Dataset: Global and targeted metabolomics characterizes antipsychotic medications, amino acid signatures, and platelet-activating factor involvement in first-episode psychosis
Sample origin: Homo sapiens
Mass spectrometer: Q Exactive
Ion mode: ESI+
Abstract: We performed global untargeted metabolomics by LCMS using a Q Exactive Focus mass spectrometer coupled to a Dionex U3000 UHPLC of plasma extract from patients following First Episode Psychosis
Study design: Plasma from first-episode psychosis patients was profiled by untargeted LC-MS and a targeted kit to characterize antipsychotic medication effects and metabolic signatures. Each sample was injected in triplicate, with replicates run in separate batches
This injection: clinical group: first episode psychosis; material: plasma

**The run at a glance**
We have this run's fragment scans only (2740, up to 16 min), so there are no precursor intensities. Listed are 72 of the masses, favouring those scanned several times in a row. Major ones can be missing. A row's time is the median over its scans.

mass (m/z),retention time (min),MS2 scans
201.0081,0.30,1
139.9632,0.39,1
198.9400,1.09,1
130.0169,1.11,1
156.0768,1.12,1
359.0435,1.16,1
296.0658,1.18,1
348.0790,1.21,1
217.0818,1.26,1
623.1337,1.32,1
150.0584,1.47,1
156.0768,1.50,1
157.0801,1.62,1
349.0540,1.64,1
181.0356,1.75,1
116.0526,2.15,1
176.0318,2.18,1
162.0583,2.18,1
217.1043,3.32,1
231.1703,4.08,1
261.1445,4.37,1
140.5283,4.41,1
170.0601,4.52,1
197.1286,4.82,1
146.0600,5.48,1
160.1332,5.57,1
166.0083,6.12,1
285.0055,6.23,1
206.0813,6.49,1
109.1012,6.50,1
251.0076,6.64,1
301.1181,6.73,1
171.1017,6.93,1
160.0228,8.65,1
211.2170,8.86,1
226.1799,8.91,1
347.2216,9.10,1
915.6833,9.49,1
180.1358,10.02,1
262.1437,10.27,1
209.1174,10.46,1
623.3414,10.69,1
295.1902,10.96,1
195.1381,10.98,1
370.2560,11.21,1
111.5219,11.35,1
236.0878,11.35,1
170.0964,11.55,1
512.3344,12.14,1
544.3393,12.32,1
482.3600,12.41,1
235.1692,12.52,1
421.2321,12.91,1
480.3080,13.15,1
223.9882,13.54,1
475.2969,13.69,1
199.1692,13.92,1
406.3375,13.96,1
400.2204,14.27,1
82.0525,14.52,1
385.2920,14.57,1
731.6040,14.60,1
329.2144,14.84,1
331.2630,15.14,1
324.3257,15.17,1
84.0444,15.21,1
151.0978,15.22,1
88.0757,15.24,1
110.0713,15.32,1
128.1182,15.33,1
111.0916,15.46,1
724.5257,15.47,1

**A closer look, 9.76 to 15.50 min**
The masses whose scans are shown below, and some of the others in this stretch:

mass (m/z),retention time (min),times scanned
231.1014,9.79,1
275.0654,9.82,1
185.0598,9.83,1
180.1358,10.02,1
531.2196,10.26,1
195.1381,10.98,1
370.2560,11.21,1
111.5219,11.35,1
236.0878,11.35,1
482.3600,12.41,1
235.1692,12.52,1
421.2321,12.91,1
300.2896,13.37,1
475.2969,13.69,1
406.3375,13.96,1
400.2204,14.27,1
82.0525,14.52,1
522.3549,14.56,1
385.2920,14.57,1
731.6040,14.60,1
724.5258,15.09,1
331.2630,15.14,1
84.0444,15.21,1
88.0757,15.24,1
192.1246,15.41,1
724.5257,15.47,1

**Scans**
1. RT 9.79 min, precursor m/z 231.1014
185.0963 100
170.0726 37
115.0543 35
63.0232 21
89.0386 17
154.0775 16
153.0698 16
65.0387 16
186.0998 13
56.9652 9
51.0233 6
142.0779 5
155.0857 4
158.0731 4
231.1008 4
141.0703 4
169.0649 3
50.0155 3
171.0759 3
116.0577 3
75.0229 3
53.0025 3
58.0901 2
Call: Likely formula C14H14O3 ([M+H]+, ion C14H15O3+). (p = 1.00). Class: Naphthalenes.
Assigned peaks: m/z 231.1008 C14H15O3+ (precursor); m/z 185.0963 C13H13O+; m/z 170.0726 C12H10O+•; m/z 155.0857 C12H11+; m/z 154.0775 C12H10+•; m/z 153.0698 C12H9+; m/z 115.0543 C9H7+; m/z 89.0386 C7H5+; m/z 65.0387 C5H5+; m/z 63.0232 C5H3+; m/z 51.0233 C4H3+

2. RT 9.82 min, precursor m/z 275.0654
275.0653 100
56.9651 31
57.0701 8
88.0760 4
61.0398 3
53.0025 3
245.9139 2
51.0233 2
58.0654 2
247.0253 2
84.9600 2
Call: Elutes with scan 1, and together they fit one molecule, C14H14O3, as [M+H]+ there and [M+2Na-H]+ here. Going by this scan only: Low-mass fragments fit 88.0760 C4H10NO+, 58.0654 C3H8N+, 57.0701 C4H9+, 51.0233 C4H3+.

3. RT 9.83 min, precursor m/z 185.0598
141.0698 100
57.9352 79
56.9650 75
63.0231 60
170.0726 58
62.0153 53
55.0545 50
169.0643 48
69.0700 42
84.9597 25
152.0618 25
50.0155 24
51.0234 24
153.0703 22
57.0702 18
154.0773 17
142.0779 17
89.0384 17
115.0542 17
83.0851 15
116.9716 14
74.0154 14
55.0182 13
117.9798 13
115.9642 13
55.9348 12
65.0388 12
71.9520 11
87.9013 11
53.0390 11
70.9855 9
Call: Ion formula probably C12H9O2+.

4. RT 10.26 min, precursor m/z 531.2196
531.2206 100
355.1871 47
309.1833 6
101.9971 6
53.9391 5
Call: The ion is C26H36NaO10+. (p = 0.95).
Assigned peaks: m/z 531.2206 C26H36NaO10+ (precursor); m/z 355.1871 C20H28NaO4+; m/z 309.1833 C19H26NaO2+

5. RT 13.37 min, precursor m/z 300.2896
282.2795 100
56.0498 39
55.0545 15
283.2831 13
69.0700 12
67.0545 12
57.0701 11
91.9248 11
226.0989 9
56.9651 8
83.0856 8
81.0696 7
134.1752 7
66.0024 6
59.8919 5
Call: Likely formula C18H37NO2 ([M+H]+, ion C18H38NO2+). (p = 0.71).
Assigned peaks: m/z 282.2795 C18H36NO+; m/z 83.0856 C6H11+; m/z 81.0696 C6H9+; m/z 69.0700 C5H9+; m/z 67.0545 C5H7+; m/z 57.0701 C4H9+; m/z 56.0498 C3H6N+; m/z 55.0545 C4H7+
Possible structures for C18H37NO2 [M+H]+ (probability): 0.13 3-dehydro-sphinganine, CCCCCCCCCCCCCCCC(=O)C(N)CO; 0.87 none of these

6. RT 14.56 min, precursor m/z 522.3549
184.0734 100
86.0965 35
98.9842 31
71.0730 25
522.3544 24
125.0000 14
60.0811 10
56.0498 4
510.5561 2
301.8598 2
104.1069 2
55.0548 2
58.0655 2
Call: The ion is C26H53NO7P+. (p = 1.00).
Assigned peaks: m/z 522.3544 C26H53NO7P+ (precursor); m/z 184.0734 C5H15NO4P+; m/z 125.0000 C2H6O4P+; m/z 98.9842 H4O4P+; m/z 86.0965 C5H12N+; m/z 60.0811 C3H10N+

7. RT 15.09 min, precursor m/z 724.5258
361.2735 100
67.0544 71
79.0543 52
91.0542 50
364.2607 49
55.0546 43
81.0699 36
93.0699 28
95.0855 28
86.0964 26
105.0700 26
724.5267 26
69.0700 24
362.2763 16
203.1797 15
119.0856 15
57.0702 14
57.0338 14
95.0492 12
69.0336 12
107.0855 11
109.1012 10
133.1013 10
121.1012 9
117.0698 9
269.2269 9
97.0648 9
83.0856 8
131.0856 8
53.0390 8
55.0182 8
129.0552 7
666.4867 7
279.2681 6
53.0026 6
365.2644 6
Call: The ion is C41H75NO7P+. (p = 1.00).
Assigned peaks: m/z 724.5267 C41H75NO7P+ (precursor); m/z 666.4867 C38H69NO6P+; m/z 364.2607 C18H39NO4P+; m/z 361.2735 C23H37O3+; m/z 279.2681 C19H35O+; m/z 269.2269 C20H29+; m/z 203.1797 C15H23+; m/z 133.1013 C10H13+; m/z 131.0856 C10H11+; m/z 129.0552 C6H9O3+; m/z 121.1012 C9H13+; m/z 119.0856 C9H11+; m/z 117.0698 C9H9+; m/z 109.1012 C8H13+; m/z 107.0855 C8H11+; m/z 105.0700 C8H9+; m/z 97.0648 C6H9O+; m/z 95.0855 C7H11+; m/z 95.0492 C6H7O+; m/z 93.0699 C7H9+; m/z 91.0542 C7H7+; m/z 86.0964 C5H12N+; m/z 83.0856 C6H11+; m/z 81.0699 C6H9+; m/z 79.0543 C6H7+; m/z 69.0700 C5H9+; m/z 69.0336 C4H5O+; m/z 67.0544 C5H7+; m/z 57.0702 C4H9+; m/z 57.0338 C3H5O+; m/z 55.0546 C4H7+; m/z 55.0182 C3H3O+; m/z 53.0390 C4H5+; m/z 53.0026 C3HO+

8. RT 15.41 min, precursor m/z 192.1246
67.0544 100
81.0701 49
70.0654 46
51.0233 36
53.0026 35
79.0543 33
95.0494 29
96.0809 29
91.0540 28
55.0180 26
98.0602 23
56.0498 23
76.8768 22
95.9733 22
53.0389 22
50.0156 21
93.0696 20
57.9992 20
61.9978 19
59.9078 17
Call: Ion formula probably C9H14N5+. (p = 0.76).
Assigned peaks: m/z 96.0809 C6H10N+; m/z 81.0701 C6H9+; m/z 79.0543 C6H7+; m/z 70.0654 C4H8N+; m/z 67.0544 C5H7+; m/z 56.0498 C3H6N+; m/z 53.0389 C4H5+; m/z 51.0233 C4H3+; m/z 50.0156 C4H2+•

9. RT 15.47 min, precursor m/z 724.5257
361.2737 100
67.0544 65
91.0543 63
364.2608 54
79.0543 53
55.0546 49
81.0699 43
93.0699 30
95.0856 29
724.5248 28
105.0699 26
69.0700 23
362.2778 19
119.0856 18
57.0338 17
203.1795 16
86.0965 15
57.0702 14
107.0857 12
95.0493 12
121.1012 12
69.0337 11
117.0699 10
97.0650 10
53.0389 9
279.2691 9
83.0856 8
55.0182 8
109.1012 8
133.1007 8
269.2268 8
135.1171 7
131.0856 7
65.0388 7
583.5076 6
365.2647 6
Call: [M+H]+ of PE O-36:5, C41H74NO7P. (p = 0.97).
Assigned peaks: m/z 724.5248 C41H75NO7P+ (precursor); m/z 583.5076 C39H67O3+; m/z 364.2608 C18H39NO4P+; m/z 361.2737 C23H37O3+; m/z 279.2691 C19H35O+; m/z 269.2268 C20H29+; m/z 203.1795 C15H23+; m/z 135.1171 C10H15+; m/z 133.1007 C10H13+; m/z 131.0856 C10H11+; m/z 121.1012 C9H13+; m/z 119.0856 C9H11+; m/z 117.0699 C9H9+; m/z 109.1012 C8H13+; m/z 107.0857 C8H11+; m/z 105.0699 C8H9+; m/z 97.0650 C6H9O+; m/z 95.0856 C7H11+; m/z 95.0493 C6H7O+; m/z 93.0699 C7H9+; m/z 91.0543 C7H7+; m/z 86.0965 C5H12N+; m/z 83.0856 C6H11+; m/z 81.0699 C6H9+; m/z 79.0543 C6H7+; m/z 69.0700 C5H9+; m/z 69.0337 C4H5O+; m/z 67.0544 C5H7+; m/z 65.0388 C5H5+; m/z 57.0702 C4H9+; m/z 57.0338 C3H5O+; m/z 55.0546 C4H7+; m/z 55.0182 C3H3O+; m/z 53.0389 C4H5+

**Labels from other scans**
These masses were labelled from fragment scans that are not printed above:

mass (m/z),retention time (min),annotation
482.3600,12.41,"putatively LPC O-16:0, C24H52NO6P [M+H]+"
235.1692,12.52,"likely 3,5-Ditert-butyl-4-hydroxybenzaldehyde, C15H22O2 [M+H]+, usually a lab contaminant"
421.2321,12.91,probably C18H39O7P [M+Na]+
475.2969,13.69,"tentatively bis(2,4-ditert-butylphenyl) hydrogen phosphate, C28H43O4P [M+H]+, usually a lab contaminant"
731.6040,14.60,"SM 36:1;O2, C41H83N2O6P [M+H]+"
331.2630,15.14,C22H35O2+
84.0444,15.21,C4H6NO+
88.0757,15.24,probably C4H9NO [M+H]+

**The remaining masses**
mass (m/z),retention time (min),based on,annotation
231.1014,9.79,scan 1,probably C14H14O3 [M+H]+
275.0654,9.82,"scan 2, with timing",probably [M+2Na-H]+ of the molecule that gives 231.1014 (C14H14O3)
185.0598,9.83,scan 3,tentatively C12H9O2+
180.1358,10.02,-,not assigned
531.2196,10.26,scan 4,C26H36NaO10+
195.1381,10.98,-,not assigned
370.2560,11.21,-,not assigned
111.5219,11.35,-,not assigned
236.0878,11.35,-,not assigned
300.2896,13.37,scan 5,probably C18H37NO2 [M+H]+
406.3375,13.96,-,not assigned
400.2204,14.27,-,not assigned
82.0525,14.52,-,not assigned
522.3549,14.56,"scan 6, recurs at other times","C26H53NO7P+ (perhaps background, or a peak's tail)"
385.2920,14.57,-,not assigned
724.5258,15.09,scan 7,C41H75NO7P+
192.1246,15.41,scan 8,tentatively C9H14N5+
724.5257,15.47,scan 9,"PE O-36:5, C41H74NO7P [M+H]+"

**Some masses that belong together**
- At 9.79 min, 2 masses probably come from one molecule, C14H14O3: 231.1014 [M+H]+ and 275.0654 [M+2Na-H]+.